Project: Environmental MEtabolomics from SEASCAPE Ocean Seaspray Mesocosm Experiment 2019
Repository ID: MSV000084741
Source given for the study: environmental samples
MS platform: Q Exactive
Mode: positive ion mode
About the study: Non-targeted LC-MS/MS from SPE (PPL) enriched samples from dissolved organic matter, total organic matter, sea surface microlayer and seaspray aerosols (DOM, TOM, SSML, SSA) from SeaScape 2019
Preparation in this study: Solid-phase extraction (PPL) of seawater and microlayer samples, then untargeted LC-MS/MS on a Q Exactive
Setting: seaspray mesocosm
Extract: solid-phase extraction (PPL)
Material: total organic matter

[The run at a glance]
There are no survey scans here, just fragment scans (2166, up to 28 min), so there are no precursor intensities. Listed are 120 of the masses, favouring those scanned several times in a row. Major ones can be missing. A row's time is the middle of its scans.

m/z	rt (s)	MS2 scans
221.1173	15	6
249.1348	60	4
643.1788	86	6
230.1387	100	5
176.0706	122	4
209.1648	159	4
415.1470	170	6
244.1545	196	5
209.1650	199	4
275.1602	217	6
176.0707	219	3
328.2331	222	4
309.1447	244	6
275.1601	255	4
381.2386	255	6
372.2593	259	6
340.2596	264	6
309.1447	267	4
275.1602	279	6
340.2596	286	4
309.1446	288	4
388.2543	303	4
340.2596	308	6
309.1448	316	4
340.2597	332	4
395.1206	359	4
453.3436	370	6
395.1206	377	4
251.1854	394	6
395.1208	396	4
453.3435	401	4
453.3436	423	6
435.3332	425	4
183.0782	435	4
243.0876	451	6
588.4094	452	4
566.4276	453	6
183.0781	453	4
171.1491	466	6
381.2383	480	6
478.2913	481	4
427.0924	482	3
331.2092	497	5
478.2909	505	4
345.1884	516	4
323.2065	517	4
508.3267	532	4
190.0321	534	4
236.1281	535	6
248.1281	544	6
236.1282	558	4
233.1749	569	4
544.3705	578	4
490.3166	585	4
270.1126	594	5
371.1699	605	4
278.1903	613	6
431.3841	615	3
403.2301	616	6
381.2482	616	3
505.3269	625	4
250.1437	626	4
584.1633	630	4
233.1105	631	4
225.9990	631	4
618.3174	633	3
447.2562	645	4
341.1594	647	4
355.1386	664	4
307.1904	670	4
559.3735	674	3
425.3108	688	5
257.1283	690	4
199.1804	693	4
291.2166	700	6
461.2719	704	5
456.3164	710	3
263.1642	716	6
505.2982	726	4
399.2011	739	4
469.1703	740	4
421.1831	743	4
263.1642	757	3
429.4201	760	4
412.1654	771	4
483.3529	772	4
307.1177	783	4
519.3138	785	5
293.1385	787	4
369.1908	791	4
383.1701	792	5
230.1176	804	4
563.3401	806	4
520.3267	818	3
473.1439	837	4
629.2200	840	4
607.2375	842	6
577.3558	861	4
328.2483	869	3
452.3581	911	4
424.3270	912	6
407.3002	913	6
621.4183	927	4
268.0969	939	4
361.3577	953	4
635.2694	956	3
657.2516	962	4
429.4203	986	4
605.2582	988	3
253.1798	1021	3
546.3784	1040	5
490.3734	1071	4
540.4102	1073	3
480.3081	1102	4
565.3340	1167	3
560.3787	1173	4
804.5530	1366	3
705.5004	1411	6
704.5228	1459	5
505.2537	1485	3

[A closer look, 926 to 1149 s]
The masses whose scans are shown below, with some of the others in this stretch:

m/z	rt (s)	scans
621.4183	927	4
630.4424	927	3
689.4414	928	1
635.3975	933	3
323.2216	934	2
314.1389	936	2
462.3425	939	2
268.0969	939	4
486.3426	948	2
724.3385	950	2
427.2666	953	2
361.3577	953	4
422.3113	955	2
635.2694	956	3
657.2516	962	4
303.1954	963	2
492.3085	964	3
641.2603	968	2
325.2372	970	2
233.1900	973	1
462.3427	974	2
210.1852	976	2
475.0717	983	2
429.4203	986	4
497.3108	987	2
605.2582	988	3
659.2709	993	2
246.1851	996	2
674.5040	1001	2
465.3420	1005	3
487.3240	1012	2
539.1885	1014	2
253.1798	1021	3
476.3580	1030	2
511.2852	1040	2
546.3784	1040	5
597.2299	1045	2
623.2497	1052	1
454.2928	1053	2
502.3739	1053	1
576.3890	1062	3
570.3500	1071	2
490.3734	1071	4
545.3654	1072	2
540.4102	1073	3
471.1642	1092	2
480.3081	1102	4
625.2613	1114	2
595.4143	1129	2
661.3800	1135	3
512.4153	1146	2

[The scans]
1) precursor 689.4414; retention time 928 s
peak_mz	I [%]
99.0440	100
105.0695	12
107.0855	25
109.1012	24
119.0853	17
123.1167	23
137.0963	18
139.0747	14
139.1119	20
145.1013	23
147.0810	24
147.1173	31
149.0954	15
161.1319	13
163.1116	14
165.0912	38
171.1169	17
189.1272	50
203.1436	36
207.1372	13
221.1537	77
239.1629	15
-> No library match. No confident formula. Fragments with one fitting formula: 171.1169 C13H15+, 165.0912 C10H13O2+, 163.1116 C11H15O+, 145.1013 C11H13+, 139.1119 C9H15O+, 137.0963 C9H13O+, 123.1167 C9H15+, 119.0853 C9H11+, 109.1012 C8H13+, 107.0855 C8H11+, 105.0695 C8H9+, 99.0440 C5H7O2+.

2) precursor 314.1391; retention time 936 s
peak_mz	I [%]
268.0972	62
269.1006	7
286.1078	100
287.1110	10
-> [M+H]+ of C18H19NO4, probably Coumarin 314, CCOC(=O)c1cc2cc3c4c(c2oc1=O)CCCN4CCC3. Likely class: Coumarins and derivatives.
Structure candidates for C18H19NO4 [M+H]+, most likely first: Coumarin 314, CCOC(=O)c1cc2cc3c4c(c2oc1=O)CCCN4CCC3 (0.86) | something else (0.14)
Assigned peaks: m/z 268.0972 C16H14NO3+ | m/z 286.1078 C16H16NO4+

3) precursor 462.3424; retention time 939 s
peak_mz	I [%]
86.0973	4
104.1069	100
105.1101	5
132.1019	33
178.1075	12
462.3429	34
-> Tentatively LDGCC 14:0, CCCCCCCCCCCCCC(=O)OCC(O)COC(OCC[N+](C)(C)C)C(=O)[O-] or a related isomer (C24H47NO7, [M+H]+).
Assigned peaks: m/z 104.1069 C5H14NO+ | m/z 132.1019 C6H14NO2+ | m/z 178.1075 C7H16NO4+ | m/z 462.3429 C24H48NO7+ (precursor)

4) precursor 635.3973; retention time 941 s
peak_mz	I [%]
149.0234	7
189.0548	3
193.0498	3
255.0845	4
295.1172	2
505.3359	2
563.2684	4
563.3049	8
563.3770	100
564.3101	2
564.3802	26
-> Likely formula C30H60O12 ([M+Na]+, ion C30H60NaO12+). This scan alone may not settle the call.
Assigned peaks: m/z 149.0234 C8H5O3+ | m/z 563.3049 C25H48NaO12+ | m/z 563.3770 C27H56NaO10+

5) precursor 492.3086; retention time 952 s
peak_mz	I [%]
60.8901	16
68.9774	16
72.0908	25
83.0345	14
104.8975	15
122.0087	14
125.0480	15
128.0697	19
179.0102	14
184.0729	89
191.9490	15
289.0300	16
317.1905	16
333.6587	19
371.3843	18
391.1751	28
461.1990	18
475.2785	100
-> Best ion formula, uncertain: C24H47NO7P+. This scan alone may not settle the call.

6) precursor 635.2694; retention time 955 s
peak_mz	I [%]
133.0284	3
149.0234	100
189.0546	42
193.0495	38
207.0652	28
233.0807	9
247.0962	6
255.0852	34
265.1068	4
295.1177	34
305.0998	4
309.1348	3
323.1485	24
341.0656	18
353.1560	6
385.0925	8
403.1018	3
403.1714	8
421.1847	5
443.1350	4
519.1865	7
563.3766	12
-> Likely formula C32H42O13 ([M+H]+, ion C32H43O13+). Another ion of the same compound would help confirm this.
Assigned peaks: m/z 149.0234 C8H5O3+ | m/z 189.0546 C11H9O3+ | m/z 193.0495 C10H9O4+ | m/z 207.0652 C11H11O4+ | m/z 233.0807 C13H13O4+ | m/z 247.0962 C14H15O4+ | m/z 295.1177 C15H19O6+ | m/z 323.1485 C17H23O6+ | m/z 341.0656 C18H13O7+ | m/z 385.0925 C20H17O8+ | m/z 421.1847 C22H29O8+ | m/z 519.1865 C26H31O11+

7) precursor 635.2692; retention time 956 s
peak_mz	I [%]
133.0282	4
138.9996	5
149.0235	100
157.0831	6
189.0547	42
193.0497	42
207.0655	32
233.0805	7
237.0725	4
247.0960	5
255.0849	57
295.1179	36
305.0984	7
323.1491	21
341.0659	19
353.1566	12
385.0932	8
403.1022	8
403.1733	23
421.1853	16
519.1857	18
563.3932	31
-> Likely formula C32H42O13 ([M+H]+, ion C32H43O13+). Another ion of the same compound would help confirm this.
Assigned peaks: m/z 133.0282 C8H5O2+ | m/z 149.0235 C8H5O3+ | m/z 189.0547 C11H9O3+ | m/z 193.0497 C10H9O4+ | m/z 207.0655 C11H11O4+ | m/z 233.0805 C13H13O4+ | m/z 247.0960 C14H15O4+ | m/z 295.1179 C15H19O6+ | m/z 323.1491 C17H23O6+ | m/z 341.0659 C18H13O7+ | m/z 403.1022 C20H19O9+ | m/z 421.1853 C22H29O8+ | m/z 519.1857 C26H31O11+

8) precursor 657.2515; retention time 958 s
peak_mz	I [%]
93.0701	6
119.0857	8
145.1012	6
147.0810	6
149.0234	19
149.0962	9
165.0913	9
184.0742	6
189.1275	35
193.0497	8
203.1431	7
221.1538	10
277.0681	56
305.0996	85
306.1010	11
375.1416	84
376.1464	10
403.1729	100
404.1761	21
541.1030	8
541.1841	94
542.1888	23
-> Likely formula C32H42O13 ([M+Na]+, ion C32H42NaO13+).
Assigned peaks: m/z 93.0701 C7H9+ | m/z 119.0857 C9H11+ | m/z 145.1012 C11H13+ | m/z 147.0810 C10H11O+ | m/z 149.0234 C8H5O3+ | m/z 149.0962 C10H13O+ | m/z 165.0913 C10H13O2+ | m/z 189.1275 C13H17O+ | m/z 193.0497 C10H9O4+ | m/z 203.1431 C14H19O+ | m/z 221.1538 C14H21O2+ | m/z 277.0681 C12H14NaO6+ | m/z 305.0996 C14H18NaO6+ | m/z 375.1416 C18H24NaO7+ | m/z 403.1729 C20H28NaO7+

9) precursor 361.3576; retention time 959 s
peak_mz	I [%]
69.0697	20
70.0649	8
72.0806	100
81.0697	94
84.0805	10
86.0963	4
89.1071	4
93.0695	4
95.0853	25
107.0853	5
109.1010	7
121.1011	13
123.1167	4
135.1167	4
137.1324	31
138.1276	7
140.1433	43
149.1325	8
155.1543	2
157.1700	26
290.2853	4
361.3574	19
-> Likely formula C24H44N2 ([M+H]+, ion C24H45N2+).
Assigned peaks: m/z 69.0697 C5H9+ | m/z 70.0649 C4H8N+ | m/z 72.0806 C4H10N+ | m/z 81.0697 C6H9+ | m/z 84.0805 C5H10N+ | m/z 89.1071 C4H13N2+ | m/z 95.0853 C7H11+ | m/z 107.0853 C8H11+ | m/z 109.1010 C8H13+ | m/z 121.1011 C9H13+ | m/z 123.1167 C9H15+ | m/z 135.1167 C10H15+ | m/z 137.1324 C10H17+ | m/z 138.1276 C9H16N+ | m/z 140.1433 C9H18N+ | m/z 149.1325 C11H17+ | m/z 157.1700 C9H21N2+ | m/z 361.3574 C24H45N2+ (precursor)

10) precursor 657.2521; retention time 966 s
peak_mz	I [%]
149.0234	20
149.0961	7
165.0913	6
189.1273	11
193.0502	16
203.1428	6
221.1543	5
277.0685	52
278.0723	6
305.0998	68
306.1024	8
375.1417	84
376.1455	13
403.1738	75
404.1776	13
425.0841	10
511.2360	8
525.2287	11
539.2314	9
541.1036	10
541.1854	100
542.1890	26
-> Likely formula C32H42O13 ([M+Na]+, ion C32H42NaO13+).
Assigned peaks: m/z 149.0234 C8H5O3+ | m/z 149.0961 C10H13O+ | m/z 165.0913 C10H13O2+ | m/z 189.1273 C13H17O+ | m/z 193.0502 C10H9O4+ | m/z 203.1428 C14H19O+ | m/z 221.1543 C14H21O2+ | m/z 277.0685 C12H14NaO6+ | m/z 305.0998 C14H18NaO6+ | m/z 375.1417 C18H24NaO7+ | m/z 403.1738 C20H28NaO7+ | m/z 425.0841 C20H18NaO9+

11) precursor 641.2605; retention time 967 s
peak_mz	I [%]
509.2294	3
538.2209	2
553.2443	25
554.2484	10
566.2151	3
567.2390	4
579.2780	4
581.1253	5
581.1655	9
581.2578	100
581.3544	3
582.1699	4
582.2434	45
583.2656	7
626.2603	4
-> Best ion formula, uncertain: C35H37N4O8+. This scan alone may not settle the call.

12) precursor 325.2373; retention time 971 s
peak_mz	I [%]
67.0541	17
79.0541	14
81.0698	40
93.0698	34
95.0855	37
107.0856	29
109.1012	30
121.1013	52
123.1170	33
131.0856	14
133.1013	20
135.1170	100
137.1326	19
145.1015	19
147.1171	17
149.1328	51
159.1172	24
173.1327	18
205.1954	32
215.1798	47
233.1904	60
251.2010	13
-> Probably MG 16:3, C19H32O4, as [M+H]+.
Assigned peaks: m/z 67.0541 C5H7+ | m/z 79.0541 C6H7+ | m/z 81.0698 C6H9+ | m/z 93.0698 C7H9+ | m/z 95.0855 C7H11+ | m/z 107.0856 C8H11+ | m/z 109.1012 C8H13+ | m/z 121.1013 C9H13+ | m/z 123.1170 C9H15+ | m/z 131.0856 C10H11+ | m/z 133.1013 C10H13+ | m/z 135.1170 C10H15+ | m/z 137.1326 C10H17+ | m/z 145.1015 C11H13+ | m/z 147.1171 C11H15+ | m/z 149.1328 C11H17+ | m/z 159.1172 C12H15+ | m/z 173.1327 C13H17+ | m/z 205.1954 C15H25+ | m/z 215.1798 C16H23+ | m/z 233.1904 C16H25O+ | m/z 251.2010 C16H27O2+

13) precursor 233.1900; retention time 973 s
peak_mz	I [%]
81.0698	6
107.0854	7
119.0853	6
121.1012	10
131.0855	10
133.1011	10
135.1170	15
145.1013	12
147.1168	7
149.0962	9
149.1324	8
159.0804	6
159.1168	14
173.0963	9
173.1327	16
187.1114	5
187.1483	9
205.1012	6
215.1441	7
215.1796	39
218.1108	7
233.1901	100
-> Best ion formula, uncertain: C16H25O+. The call may need more than this one scan.
Assigned peaks: m/z 81.0698 C6H9+ | m/z 107.0854 C8H11+ | m/z 119.0853 C9H11+ | m/z 121.1012 C9H13+ | m/z 131.0855 C10H11+ | m/z 133.1011 C10H13+ | m/z 135.1170 C10H15+ | m/z 145.1013 C11H13+ | m/z 147.1168 C11H15+ | m/z 149.0962 C10H13O+ | m/z 149.1324 C11H17+ | m/z 159.1168 C12H15+ | m/z 173.1327 C13H17+ | m/z 187.1483 C14H19+ | m/z 215.1796 C16H23+ | m/z 233.1901 C16H25O+ (precursor)

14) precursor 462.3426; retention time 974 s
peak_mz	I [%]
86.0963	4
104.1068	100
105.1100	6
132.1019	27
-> Tentatively LDGCC 14:0, CCCCCCCCCCCCCC(=O)OCC(O)COC(OCC[N+](C)(C)C)C(=O)[O-] or a related isomer (C24H47NO7, [M+H]+).
Assigned peaks: m/z 104.1068 C5H14NO+ | m/z 132.1019 C6H14NO2+

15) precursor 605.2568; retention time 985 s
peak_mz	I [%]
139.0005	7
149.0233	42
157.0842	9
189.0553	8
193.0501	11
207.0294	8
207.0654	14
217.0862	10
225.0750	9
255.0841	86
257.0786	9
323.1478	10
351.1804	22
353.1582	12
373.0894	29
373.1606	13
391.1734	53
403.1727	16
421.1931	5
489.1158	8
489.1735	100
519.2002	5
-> Best ion formula, uncertain: C31H41O12+. This scan alone may not settle the call.

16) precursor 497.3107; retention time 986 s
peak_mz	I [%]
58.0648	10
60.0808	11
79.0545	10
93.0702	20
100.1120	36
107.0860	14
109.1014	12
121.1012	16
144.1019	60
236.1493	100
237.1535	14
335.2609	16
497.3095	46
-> Composition C27H45O8+; not identified further. This scan alone may not settle the call.

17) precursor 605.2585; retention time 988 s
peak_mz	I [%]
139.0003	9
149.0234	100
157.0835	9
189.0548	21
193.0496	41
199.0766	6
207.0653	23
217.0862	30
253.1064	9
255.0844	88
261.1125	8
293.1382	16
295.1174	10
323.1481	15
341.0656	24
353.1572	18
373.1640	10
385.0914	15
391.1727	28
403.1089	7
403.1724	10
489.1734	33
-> Best ion formula, uncertain: C29H42NaO12+. This scan alone may not settle the call.
Assigned peaks: m/z 139.0003 C4H4NaO4+ | m/z 149.0234 C8H5O3+ | m/z 157.0835 C6H14NaO3+ | m/z 189.0548 C11H9O3+ | m/z 193.0496 C10H9O4+ | m/z 207.0653 C11H11O4+ | m/z 217.0862 C13H13O3+ | m/z 253.1064 C13H17O5+ | m/z 255.0844 C10H16NaO6+ | m/z 261.1125 C15H17O4+ | m/z 293.1382 C16H21O5+ | m/z 295.1174 C15H19O6+ | m/z 323.1481 C17H23O6+ | m/z 353.1572 C16H26NaO7+ | m/z 373.1640 C21H25O6+ | m/z 391.1727 C19H28NaO7+ | m/z 403.1724 C20H28NaO7+ | m/z 489.1734 C23H30NaO10+

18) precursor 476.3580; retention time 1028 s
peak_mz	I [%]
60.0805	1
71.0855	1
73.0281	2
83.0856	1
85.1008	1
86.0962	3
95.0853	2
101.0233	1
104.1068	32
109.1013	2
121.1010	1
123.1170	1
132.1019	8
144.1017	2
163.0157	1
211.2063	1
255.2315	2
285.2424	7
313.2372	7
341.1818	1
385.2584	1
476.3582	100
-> Best ion formula, uncertain: C25H50NO7+. This scan alone may not settle the call.
Structure candidates for C25H49NO7 [M+H]+, most likely first: CCCCCCCCCCCCCCC(=O)OCC(O)COC(OCC[N+](C)(C)C)C(=O)[O-] (0.29) | something else (0.71)
Assigned peaks: m/z 71.0855 C5H11+ | m/z 73.0281 C3H5O2+ | m/z 86.0962 C5H12N+ | m/z 95.0853 C7H11+ | m/z 104.1068 C5H14NO+ | m/z 109.1013 C8H13+ | m/z 132.1019 C6H14NO2+ | m/z 144.1017 C7H14NO2+ | m/z 255.2315 C16H31O2+ | m/z 285.2424 C17H33O3+ | m/z 313.2372 C18H33O4+ | m/z 476.3582 C25H50NO7+ (precursor)

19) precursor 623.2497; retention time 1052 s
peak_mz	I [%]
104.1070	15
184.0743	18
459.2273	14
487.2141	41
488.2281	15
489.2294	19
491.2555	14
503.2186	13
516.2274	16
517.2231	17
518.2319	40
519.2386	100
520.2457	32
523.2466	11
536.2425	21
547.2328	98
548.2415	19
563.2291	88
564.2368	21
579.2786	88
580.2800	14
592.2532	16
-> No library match. Ranked ion formulas (unconfirmed): C30H38F3N4O5S+ 0.12. Neutral losses: C2H4O2 to 563.2291. Fragments with one fitting formula: 104.1070 C5H14NO+.

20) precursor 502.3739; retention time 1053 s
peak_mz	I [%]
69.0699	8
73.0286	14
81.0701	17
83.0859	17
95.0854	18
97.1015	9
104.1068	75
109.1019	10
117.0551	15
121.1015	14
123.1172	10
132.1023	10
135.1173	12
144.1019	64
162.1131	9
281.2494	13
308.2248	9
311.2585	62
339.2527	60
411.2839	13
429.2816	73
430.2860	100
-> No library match. No confident formula. Fragments with one fitting formula: 144.1019 C7H14NO2+, 135.1173 C10H15+, 132.1023 C6H14NO2+, 123.1172 C9H15+, 121.1015 C9H13+, 104.1068 C5H14NO+, 97.1015 C7H13+, 95.0854 C7H11+, 83.0859 C6H11+, 81.0701 C6H9+, 73.0286 C3H5O2+, 69.0699 C5H9+.

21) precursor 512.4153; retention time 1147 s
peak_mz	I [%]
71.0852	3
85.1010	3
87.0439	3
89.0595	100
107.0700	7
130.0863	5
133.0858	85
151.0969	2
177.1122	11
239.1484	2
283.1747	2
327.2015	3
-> Likely formula C26H54O8 ([M+NH4]+, ion C26H58NO8+). Likely class: Organooxygen compounds.
Structure candidates for C26H54O8 [M+NH4]+, most likely first: Dodecylheptaglycol, CCCCCCCCCCCCOCCOCCOCCOCCOCCOCCOCCO (0.32) | CCCCCCCCCCC(C)OCCOCCOCCOCCOCCOCCOCCO (in silico) (0.04) | something else (0.64)
Assigned peaks: m/z 89.0595 C4H9O2+ | m/z 107.0700 C4H11O3+ | m/z 133.0858 C6H13O3+ | m/z 177.1122 C8H17O4+

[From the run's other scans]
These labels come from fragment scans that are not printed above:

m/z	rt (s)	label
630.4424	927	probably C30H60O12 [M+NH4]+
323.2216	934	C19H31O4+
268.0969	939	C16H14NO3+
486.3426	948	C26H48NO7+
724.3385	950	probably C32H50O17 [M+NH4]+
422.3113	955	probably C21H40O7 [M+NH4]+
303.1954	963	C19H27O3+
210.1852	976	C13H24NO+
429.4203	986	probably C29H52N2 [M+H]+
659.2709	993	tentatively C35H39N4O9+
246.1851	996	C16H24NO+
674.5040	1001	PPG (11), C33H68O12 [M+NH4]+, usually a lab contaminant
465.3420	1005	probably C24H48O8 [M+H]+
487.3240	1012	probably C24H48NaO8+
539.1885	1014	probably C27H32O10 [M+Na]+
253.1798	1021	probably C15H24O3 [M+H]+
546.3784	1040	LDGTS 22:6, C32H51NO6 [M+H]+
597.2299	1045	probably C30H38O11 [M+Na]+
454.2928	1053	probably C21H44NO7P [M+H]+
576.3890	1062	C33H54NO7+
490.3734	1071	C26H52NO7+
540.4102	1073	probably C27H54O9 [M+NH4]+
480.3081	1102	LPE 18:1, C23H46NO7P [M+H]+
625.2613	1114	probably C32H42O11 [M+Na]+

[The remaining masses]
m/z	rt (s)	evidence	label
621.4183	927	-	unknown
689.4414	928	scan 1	unknown
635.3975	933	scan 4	probably C30H60O12 [M+Na]+
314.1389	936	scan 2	likely Coumarin 314, C18H19NO4 [M+H]+, usually a lab contaminant
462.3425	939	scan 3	tentatively LDGCC 14:0 or an isomer, C24H47NO7 [M+H]+
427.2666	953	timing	probably [M+Na]+ of the molecule that gives 422.3113 (C21H40O7)
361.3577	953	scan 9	probably C24H44N2 [M+H]+
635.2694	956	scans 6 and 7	probably C32H42O13 [M+H]+
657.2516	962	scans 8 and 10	probably C32H42O13 [M+Na]+
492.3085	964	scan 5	tentatively C24H47NO7P+
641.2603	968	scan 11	tentatively C35H37N4O8+
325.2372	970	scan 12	likely MG 16:3, C19H32O4 [M+H]+
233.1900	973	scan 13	tentatively C16H25O+
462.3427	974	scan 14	tentatively LDGCC 14:0 or an isomer, C24H47NO7 [M+H]+
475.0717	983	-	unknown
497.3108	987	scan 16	probably C27H45O8+
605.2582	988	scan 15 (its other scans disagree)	tentatively C31H41O12+
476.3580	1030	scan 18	tentatively C25H50NO7+
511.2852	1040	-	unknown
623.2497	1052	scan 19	unknown
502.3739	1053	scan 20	unknown
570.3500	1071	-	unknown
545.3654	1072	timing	probably [M+Na]+ of the molecule that gives 540.4102 (C27H54O9)
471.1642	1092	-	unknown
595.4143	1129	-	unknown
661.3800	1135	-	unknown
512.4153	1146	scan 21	probably C26H54O8 [M+NH4]+

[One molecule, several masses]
- At 955 s, 2 masses probably come from one molecule, C21H40O7: 422.3113 [M+NH4]+ and 427.2666 [M+Na]+.
- At 1073 s, 2 masses probably come from one molecule, C27H54O9: 540.4102 [M+NH4]+ and 545.3654 [M+Na]+.